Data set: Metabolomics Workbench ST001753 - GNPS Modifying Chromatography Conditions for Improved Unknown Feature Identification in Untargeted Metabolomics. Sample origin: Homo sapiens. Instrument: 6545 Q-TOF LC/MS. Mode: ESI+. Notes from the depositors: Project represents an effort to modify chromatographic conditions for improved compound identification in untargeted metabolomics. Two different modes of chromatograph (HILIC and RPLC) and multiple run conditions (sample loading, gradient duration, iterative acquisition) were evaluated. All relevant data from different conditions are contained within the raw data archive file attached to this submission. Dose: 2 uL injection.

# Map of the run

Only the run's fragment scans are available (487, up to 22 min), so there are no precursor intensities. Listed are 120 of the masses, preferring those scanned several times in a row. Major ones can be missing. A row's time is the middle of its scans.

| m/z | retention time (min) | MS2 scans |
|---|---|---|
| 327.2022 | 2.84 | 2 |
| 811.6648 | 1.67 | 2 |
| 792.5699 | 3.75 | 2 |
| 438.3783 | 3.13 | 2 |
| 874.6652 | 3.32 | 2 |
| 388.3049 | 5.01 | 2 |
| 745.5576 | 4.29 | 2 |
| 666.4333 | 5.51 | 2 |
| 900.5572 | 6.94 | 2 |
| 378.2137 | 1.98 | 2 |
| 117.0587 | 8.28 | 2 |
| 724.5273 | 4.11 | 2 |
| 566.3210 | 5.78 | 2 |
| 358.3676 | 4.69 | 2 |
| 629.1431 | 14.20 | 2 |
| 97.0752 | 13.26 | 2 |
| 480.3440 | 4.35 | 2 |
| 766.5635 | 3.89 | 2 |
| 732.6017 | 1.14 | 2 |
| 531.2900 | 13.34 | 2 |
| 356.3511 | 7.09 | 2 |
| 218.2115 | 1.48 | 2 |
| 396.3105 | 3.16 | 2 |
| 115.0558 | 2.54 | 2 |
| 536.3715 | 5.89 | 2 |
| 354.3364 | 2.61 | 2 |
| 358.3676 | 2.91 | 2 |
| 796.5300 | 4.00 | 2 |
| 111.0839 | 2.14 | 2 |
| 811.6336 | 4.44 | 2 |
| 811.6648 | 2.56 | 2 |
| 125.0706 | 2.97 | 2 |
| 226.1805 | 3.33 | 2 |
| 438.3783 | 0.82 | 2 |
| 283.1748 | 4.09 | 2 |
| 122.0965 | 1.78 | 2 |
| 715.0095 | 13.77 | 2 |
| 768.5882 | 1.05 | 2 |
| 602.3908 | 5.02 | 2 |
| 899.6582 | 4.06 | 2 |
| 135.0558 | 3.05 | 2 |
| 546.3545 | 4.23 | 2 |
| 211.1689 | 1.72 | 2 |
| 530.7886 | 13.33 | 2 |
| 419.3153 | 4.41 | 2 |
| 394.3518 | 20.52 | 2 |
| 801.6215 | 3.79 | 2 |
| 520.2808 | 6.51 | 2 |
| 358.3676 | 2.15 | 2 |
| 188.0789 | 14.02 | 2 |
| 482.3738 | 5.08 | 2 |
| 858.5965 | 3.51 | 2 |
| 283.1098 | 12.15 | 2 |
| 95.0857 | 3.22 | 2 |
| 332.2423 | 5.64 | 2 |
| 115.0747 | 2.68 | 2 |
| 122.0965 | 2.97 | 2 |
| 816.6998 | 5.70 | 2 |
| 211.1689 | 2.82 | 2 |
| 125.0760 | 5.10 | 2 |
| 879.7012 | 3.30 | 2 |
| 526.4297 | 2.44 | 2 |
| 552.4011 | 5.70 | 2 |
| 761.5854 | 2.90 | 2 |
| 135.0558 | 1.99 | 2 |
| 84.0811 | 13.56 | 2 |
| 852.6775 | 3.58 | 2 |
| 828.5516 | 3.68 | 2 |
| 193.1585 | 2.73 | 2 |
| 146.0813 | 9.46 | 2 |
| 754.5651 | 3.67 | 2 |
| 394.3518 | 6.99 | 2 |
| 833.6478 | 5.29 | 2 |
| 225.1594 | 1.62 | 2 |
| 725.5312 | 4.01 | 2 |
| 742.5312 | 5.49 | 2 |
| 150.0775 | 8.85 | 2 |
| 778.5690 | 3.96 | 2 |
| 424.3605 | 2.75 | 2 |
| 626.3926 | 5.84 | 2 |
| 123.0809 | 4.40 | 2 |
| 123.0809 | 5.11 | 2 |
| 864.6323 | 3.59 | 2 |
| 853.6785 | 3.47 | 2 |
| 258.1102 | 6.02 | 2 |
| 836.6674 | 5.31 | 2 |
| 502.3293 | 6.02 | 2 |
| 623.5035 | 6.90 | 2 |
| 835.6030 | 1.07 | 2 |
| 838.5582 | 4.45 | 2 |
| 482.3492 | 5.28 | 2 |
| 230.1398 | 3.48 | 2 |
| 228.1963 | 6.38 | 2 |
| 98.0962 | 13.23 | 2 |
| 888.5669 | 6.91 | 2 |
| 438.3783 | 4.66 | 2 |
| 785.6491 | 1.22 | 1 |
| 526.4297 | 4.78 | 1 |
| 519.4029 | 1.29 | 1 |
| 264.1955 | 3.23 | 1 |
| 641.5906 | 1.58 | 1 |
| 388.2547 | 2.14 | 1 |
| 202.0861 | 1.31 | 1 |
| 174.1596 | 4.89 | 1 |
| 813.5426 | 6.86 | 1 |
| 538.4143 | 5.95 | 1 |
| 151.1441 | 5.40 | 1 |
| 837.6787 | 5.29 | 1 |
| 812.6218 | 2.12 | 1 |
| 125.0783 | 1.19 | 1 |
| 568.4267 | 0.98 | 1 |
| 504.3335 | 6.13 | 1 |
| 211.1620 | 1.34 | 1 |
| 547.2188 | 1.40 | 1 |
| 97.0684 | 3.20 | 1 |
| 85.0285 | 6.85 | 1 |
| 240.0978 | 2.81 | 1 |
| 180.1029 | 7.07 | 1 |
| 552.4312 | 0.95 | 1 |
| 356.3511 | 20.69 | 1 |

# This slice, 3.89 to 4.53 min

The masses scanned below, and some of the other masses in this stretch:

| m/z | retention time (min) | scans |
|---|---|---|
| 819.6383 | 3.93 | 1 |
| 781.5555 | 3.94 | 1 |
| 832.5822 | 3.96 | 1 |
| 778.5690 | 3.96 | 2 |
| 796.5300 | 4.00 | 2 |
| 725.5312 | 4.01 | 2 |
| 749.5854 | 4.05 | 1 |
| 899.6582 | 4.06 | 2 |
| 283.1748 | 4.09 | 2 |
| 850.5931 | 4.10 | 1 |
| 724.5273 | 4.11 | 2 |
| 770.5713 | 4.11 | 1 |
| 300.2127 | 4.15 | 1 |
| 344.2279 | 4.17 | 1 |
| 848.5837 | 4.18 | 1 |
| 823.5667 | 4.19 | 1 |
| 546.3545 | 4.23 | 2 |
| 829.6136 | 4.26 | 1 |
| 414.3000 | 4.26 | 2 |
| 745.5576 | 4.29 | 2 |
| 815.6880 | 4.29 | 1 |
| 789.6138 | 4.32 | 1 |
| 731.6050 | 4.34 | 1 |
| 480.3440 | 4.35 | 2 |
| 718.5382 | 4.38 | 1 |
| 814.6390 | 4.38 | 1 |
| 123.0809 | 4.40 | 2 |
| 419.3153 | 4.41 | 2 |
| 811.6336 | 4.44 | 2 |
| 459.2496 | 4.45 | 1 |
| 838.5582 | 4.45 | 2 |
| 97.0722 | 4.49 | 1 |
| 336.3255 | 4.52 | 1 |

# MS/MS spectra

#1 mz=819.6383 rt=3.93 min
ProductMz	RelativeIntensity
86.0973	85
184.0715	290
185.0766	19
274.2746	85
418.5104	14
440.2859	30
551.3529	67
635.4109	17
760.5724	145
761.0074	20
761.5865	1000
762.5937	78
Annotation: A weak lead: SM 43:6;O2, C48H87N2O6P, [M+H]+. (p = 0.65).
Assigned peaks: 86.0973 = C5H12N+; 274.2746 = C16H36NO2+; 551.3529 = C31H52O6P+; 760.5724 = C46H81O6P+•; 761.5865 = C46H82O6P+

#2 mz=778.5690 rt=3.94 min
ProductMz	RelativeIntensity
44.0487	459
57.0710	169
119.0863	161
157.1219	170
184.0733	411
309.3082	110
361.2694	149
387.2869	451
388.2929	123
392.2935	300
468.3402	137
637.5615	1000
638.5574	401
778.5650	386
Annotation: By mass alone: 119.0863 C9H11+, 57.0710 C4H9+, 44.0487 C2H6N+.

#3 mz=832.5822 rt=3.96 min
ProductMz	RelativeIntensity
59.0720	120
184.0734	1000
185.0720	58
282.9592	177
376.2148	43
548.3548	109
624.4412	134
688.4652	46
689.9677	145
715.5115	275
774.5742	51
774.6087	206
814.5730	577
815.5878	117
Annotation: Level 3: PC 40:7 | C48H82NO8P | [M+H]+.
Assigned peaks: 184.0734 = C5H15NO4P+; 624.4412 = C35H63NO6P+; 688.4652 = C40H67NO6P+; 774.5742 = C46H81NO6P+; 814.5730 = C48H81NO7P+

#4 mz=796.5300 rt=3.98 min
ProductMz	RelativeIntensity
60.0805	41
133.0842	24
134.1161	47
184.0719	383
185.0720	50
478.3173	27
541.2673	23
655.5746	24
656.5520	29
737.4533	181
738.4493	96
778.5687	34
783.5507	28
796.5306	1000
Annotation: Losses from the precursor: C3H9N to 737.4533. By mass alone: 60.0805 C3H10N+.

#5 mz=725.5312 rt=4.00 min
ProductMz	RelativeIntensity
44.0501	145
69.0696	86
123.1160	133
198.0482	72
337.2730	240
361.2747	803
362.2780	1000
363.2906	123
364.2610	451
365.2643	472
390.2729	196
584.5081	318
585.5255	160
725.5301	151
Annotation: Losses from the precursor: C2H8NO4P to 584.5081. By mass alone: 69.0696 C5H9+, 44.0501 C2H6N+.

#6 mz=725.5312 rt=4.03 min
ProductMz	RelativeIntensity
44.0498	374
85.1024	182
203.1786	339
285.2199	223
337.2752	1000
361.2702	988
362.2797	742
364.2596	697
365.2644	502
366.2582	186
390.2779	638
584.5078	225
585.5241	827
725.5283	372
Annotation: The ion is C41H75NO7P+. (p = 0.93) Likely class: Glycerophospholipids. The selected precursor is its M+1 isotope peak.

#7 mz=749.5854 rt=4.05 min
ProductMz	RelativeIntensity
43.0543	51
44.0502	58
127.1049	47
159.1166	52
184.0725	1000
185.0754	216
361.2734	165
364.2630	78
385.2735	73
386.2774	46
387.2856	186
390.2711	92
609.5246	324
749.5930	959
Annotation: By mass alone: 159.1166 C12H15+, 44.0502 C2H6N+, 43.0543 C3H7+.

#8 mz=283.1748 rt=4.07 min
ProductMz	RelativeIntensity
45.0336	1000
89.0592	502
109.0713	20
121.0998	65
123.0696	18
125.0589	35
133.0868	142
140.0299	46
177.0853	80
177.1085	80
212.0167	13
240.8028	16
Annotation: [M+H]+ of C12H26O7: Hexaethylene glycol, OCCOCCOCCOCCOCCOCCO, or an isomer much like it. (p = 0.94). Likely class: Organooxygen compounds.
Assigned peaks: 45.0336 = C2H5O+; 89.0592 = C4H9O2+; 121.0998 = C9H13+; 133.0868 = C6H13O3+
Possible structures for C12H26O7 [M+H]+ (probability): 0.48 Hexaethylene glycol, OCCOCCOCCOCCOCCOCCO; 0.52 something else

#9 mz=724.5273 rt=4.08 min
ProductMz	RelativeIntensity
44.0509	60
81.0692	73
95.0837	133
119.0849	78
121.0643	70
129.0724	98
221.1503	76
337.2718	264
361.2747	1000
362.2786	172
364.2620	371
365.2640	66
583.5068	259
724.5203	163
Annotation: Likely formula C41H74NO7P ([M+H]+, ion C41H75NO7P+). (p = 0.99). Likely class: Glycerophospholipids.
Assigned peaks: 81.0692 = C6H9+; 119.0849 = C9H11+; 121.0643 = C8H9O+; 337.2718 = C21H37O3+; 361.2747 = C23H37O3+; 583.5068 = C39H67O3+; 724.5203 = precursor

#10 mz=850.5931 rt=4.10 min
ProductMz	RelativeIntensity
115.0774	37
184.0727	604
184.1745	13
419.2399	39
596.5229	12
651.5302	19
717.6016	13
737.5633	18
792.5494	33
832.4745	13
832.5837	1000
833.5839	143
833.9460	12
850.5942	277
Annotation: Probably PC 40:6;O, C48H84NO9P, as [M+H]+. (p = 0.86).
Assigned peaks: 184.0727 = C5H15NO4P+; 832.5837 = C48H83NO8P+; 850.5942 = precursor

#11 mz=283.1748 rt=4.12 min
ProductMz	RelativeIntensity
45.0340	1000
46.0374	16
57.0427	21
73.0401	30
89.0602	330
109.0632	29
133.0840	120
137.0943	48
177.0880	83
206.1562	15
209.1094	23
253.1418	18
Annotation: Tentatively Hexaethylene glycol, OCCOCCOCCOCCOCCOCCO (C12H26O7, [M+H]+). The call may need more than this one scan. (p = 0.57).
Assigned peaks: 45.0340 = C2H5O+; 89.0602 = C4H9O2+
Possible structures for C12H26O7 [M+H]+ (probability): 0.57 Hexaethylene glycol, OCCOCCOCCOCCOCCOCCO; 0.43 something else

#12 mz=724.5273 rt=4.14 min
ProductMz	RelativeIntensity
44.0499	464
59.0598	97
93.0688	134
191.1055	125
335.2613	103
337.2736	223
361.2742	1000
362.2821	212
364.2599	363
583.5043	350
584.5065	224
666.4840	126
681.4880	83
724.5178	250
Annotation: The ion is C41H75NO7P+. (p = 0.99). Likely class: Glycerophospholipids.
Assigned peaks: 44.0499 = C2H6N+; 93.0688 = C7H9+; 191.1055 = C12H15O2+; 335.2613 = C24H33N+•; 337.2736 = C21H37O3+; 361.2742 = C23H37O3+; 364.2599 = C18H39NO4P+; 583.5043 = C39H67O3+; 666.4840 = C38H69NO6P+; 681.4880 = C39H70O7P+

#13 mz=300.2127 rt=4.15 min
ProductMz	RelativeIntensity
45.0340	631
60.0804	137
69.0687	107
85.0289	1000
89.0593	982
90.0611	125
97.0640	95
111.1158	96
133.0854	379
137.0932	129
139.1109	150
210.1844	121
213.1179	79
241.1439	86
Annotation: By mass alone: 89.0593 C4H9O2+, 85.0289 C4H5O2+, 69.0687 C5H9+, 60.0804 C3H10N+, 45.0340 C2H5O+.

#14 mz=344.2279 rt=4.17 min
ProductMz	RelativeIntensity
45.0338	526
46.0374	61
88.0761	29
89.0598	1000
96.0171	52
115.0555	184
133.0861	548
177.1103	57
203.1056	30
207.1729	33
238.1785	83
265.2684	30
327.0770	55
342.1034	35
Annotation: [M+NH4]+ of C14H30O8; probably heptaethylene glycol, OCCOCCOCCOCCOCCOCCOCCO or a near isomer. (p = 0.85). Likely class: Organooxygen compounds.
Assigned peaks: 45.0338 = C2H5O+; 89.0598 = C4H9O2+; 133.0861 = C6H13O3+
Possible structures for C14H30O8 [M+NH4]+ (probability): 0.43 heptaethylene glycol, OCCOCCOCCOCCOCCOCCOCCO; 0.57 something else

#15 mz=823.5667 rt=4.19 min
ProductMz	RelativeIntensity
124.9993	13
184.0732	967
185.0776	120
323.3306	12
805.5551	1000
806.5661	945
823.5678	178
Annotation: Tentative composition C46H81NO9P+. The selected precursor is its M+1 isotope peak. (p = 0.52)

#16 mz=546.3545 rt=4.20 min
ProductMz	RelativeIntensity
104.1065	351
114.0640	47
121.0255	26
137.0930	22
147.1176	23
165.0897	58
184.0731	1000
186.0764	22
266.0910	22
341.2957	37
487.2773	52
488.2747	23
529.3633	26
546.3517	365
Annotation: Likely formula C28H52NO7P ([M+H]+, ion C28H53NO7P+). (p = 0.95). Likely class: Glycerophospholipids.
Assigned peaks: 104.1065 = C5H14NO+; 165.0897 = C10H13O2+; 184.0731 = C5H15NO4P+; 546.3517 = precursor

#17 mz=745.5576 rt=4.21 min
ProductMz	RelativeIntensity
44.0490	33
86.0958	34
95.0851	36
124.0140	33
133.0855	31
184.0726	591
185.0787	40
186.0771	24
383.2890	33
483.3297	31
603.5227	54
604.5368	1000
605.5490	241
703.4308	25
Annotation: Tentative composition C41H79NO8P+. The selected precursor is its M+1 isotope peak. (p = 0.72)

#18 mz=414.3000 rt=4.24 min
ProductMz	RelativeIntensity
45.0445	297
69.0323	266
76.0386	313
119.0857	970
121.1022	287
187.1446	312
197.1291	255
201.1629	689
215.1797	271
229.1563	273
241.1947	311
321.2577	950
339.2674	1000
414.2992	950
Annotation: [M+H-2H2O]+ of C26H43NO5: Glycoursodeoxycholic acid, CC(CCC(=O)NCC(=O)O)C1CCC2C3C(O)CC4CC(O)CCC4(C)C3CCC12C, or an isomer much like it. (p = 0.93). Likely class: Steroids and steroid derivatives.
Assigned peaks: 69.0323 = C4H5O+; 76.0386 = C2H6NO2+; 119.0857 = C9H11+; 121.1022 = C9H13+; 201.1629 = C15H21+; 215.1797 = C16H23+; 241.1947 = C18H25+; 321.2577 = C24H33+; 339.2674 = C24H35O+; 414.2992 = precursor
Possible structures (probability): 0.44 Glycoursodeoxycholic acid, CC(CCC(=O)NCC(=O)O)C1CCC2C3C(O)CC4CC(O)CCC4(C)C3CCC12C as [M+H-2H2O]+; 0.16 CC(CCC(=O)NCC(=O)O)C1CCC2C3CC=C4CC(O)CCC4(C)C3CCC12C as [M+H-H2O]+; 0.07 Glycohyodeoxycholic acid, CC(CCC(=O)NCC(=O)O)C1CCC2C3CC(O)C4CC(O)CCC4(C)C3CCC12C as [M+H-2H2O]+; 0.06 glycodeoxycholic acid, CC(CCC(=O)NCC(=O)O)C1CCC2C3CCC4CC(O)CCC4(C)C3CC(O)C12C as [M+H-2H2O]+; 0.27 something else

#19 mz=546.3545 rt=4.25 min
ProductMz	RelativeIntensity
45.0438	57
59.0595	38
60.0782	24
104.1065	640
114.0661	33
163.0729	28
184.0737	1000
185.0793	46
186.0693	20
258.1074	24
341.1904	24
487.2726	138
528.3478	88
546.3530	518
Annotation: Lipid: LPC 20:3 (C28H52NO7P, [M+H]+).
Assigned peaks: 104.1065 = C5H14NO+; 184.0737 = C5H15NO4P+; 528.3478 = C28H51NO6P+; 546.3530 = precursor

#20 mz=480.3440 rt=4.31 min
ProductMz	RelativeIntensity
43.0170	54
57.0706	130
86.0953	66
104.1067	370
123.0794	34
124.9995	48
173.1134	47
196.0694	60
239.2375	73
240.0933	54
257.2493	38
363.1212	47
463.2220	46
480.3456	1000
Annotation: Likely formula C24H50NO6P ([M+H]+, ion C24H51NO6P+). (p = 0.79). Likely class: Glycerophospholipids.
Assigned peaks: 43.0170 = C2H3O+; 57.0706 = C4H9+; 86.0953 = C5H12N+; 104.1067 = C5H14NO+; 123.0794 = C8H11O+; 124.9995 = C2H6O4P+; 239.2375 = C16H31O+; 480.3456 = precursor

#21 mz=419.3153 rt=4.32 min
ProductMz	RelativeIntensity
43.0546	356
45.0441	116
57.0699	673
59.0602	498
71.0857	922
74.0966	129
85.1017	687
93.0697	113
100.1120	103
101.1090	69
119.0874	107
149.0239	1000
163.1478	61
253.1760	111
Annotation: Likely formula C26H42O4 ([M+H]+, ion C26H43O4+). (p = 0.93). Likely class: Benzene and substituted derivatives.
Assigned peaks: 43.0546 = C3H7+; 57.0699 = C4H9+; 71.0857 = C5H11+; 85.1017 = C6H13+; 93.0697 = C7H9+; 149.0239 = C8H5O3+; 163.1478 = C12H19+

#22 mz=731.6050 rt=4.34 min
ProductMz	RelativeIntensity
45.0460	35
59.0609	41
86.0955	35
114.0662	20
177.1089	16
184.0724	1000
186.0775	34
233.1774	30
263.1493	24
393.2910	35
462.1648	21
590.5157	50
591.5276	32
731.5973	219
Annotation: SM 36:1;O2, C41H83N2O6P, [M+H]+; sphingomyelin by its class-specific fragments.
Assigned peaks: 59.0609 = C2H7N2+; 184.0724 = C5H15NO4P+; 731.5973 = precursor

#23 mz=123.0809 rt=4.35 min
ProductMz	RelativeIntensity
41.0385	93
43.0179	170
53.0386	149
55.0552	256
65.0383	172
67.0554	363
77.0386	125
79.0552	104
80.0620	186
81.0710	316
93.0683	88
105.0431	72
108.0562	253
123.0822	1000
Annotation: Losses from the precursor: C2H2O to 81.0710, C2H6O to 77.0386. By mass alone: 81.0710 C6H9+, 79.0552 C6H7+, 77.0386 C6H5+, 67.0554 C5H7+, 65.0383 C5H5+, 55.0552 C4H7+, 53.0386 C4H5+, 43.0179 C2H3O+, 41.0385 C3H5+.

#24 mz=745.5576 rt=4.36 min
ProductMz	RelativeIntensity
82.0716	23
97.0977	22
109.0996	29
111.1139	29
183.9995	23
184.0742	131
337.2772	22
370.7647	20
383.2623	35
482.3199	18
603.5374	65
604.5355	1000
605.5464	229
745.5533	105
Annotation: Tentative composition C41H79NO8P+. The selected precursor is its M+1 isotope peak. (p = 0.58)

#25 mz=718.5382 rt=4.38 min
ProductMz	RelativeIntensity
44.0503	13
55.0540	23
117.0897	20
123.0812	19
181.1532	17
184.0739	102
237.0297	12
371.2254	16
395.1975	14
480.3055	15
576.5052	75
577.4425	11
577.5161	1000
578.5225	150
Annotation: The ion is C39H77NO8P+. (p = 1.00). Likely class: Glycerophospholipids.
Assigned peaks: 184.0739 = C5H15NO4P+; 577.5161 = C37H69O4+; 578.5225 = C33H73NO4P+

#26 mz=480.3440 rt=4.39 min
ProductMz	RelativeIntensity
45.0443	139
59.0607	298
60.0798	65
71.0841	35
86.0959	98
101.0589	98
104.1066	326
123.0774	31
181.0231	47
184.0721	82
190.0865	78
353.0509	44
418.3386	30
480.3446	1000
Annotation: Probably LPC O-16:1, C24H50NO6P, as [M+H]+. (p = 0.83).
Assigned peaks: 60.0798 = C3H10N+; 86.0959 = C5H12N+; 101.0589 = C5H9O2+; 104.1066 = C5H14NO+; 184.0721 = C5H15NO4P+; 190.0865 = C11H12NO2+; 480.3446 = precursor

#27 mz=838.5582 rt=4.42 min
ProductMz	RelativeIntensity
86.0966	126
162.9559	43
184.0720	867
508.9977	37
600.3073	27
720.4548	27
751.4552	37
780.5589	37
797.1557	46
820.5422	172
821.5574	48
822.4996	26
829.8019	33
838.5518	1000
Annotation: Likely formula C46H80NO10P ([M+H]+, ion C46H81NO10P+). (p = 0.79). Likely class: Glycerophospholipids.
Assigned peaks: 86.0966 = C5H12N+; 184.0720 = C5H15NO4P+; 751.4552 = C41H68O10P+; 820.5422 = C46H79NO9P+; 838.5518 = precursor

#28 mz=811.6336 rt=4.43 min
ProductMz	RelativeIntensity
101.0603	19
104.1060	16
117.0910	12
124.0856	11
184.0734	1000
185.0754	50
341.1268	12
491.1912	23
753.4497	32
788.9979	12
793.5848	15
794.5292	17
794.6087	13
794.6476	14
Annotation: Tentative composition C46H88N2O7P+. (p = 0.60).
Assigned peaks: 184.0734 = C5H15NO4P+

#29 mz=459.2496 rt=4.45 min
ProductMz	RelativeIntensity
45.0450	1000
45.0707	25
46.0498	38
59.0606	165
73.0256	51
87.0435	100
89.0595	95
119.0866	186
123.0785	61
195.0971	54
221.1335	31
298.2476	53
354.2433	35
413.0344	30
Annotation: Tentative composition C26H31N6O2+. The call may need more than this one scan. (p = 0.52).
Assigned peaks: 59.0606 = C2H7N2+; 87.0435 = C4H7O2+; 195.0971 = C7H11N6O+

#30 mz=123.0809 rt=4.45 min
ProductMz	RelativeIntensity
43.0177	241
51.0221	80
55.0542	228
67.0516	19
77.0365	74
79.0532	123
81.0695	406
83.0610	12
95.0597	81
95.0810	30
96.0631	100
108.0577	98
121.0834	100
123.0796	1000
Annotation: Likely formula C8H10O ([M+H]+, ion C8H11O+). (p = 0.91).
Assigned peaks: 43.0177 = C2H3O+; 51.0221 = C4H3+; 55.0542 = C4H7+; 79.0532 = C6H7+; 81.0695 = C6H9+; 108.0577 = C7H8O+•; 123.0796 = precursor

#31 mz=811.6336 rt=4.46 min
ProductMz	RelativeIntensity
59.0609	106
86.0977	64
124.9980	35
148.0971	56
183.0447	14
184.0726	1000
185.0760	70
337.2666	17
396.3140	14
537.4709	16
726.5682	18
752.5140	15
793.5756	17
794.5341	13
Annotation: By mass alone: 148.0971 C6H14NO3+, 59.0609 C2H7N2+.

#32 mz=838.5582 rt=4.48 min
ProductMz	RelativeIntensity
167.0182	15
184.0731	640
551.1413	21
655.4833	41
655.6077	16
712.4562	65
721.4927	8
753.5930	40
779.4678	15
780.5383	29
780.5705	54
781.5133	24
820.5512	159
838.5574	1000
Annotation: Likely formula C46H80NO10P ([M+H]+, ion C46H81NO10P+). (p = 0.75). Likely class: Glycerophospholipids.
Assigned peaks: 184.0731 = C5H15NO4P+; 655.4833 = C41H68O4P+; 712.4562 = C38H67NO9P+; 820.5512 = C46H79NO9P+; 838.5574 = precursor

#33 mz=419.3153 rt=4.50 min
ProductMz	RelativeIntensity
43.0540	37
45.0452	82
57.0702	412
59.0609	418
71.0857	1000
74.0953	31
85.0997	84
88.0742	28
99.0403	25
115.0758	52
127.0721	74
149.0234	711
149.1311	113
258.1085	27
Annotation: Likely formula C26H42O4 ([M+H]+, ion C26H43O4+). (p = 0.93). Likely class: Benzene and substituted derivatives.
Assigned peaks: 57.0702 = C4H9+; 71.0857 = C5H11+; 115.0758 = C6H11O2+; 149.0234 = C8H5O3+; 149.1311 = C11H17+

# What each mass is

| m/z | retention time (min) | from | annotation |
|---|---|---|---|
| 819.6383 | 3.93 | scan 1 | tentatively SM 43:6;O2, C48H87N2O6P [M+H]+ |
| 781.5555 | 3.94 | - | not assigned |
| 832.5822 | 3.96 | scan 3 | PC 40:7, C48H82NO8P [M+H]+ |
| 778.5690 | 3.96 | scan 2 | not assigned |
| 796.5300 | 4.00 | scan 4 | not assigned |
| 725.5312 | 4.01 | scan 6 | perhaps an isotope peak of C41H75NO7P+ |
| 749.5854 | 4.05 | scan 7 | not assigned |
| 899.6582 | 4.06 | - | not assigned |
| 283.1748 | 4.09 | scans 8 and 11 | Hexaethylene glycol or an isomer, C12H26O7 [M+H]+, usually a lab contaminant |
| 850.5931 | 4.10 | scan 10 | likely PC 40:6;O, C48H84NO9P [M+H]+ |
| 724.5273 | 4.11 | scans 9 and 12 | probably C41H74NO7P [M+H]+ |
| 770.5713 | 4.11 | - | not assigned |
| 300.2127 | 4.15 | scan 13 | not assigned |
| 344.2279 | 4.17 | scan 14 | likely heptaethylene glycol or an isomer, C14H30O8 [M+NH4]+, usually a lab contaminant |
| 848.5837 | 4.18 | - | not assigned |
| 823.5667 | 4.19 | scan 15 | perhaps an isotope peak of C46H81NO9P+ |
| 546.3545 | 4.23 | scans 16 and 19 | LPC 20:3, C28H52NO7P [M+H]+ |
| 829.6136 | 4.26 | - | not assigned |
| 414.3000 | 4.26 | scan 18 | Glycoursodeoxycholic acid or an isomer, C26H43NO5 [M+H-2H2O]+ |
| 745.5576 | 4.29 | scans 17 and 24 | perhaps an isotope peak of C41H79NO8P+ |
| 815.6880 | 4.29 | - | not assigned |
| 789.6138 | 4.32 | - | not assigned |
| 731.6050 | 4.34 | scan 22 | SM 36:1;O2, C41H83N2O6P [M+H]+ |
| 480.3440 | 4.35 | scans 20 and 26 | likely LPC O-16:1, C24H50NO6P [M+H]+ |
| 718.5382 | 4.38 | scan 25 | C39H77NO8P+ |
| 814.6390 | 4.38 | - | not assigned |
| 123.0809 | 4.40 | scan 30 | probably C8H10O [M+H]+ |
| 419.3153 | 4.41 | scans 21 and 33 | probably C26H42O4 [M+H]+ |
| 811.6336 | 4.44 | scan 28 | tentatively C46H88N2O7P+ |
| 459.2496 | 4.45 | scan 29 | tentatively C26H31N6O2+ |
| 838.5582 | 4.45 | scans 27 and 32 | probably C46H80NO10P [M+H]+ |
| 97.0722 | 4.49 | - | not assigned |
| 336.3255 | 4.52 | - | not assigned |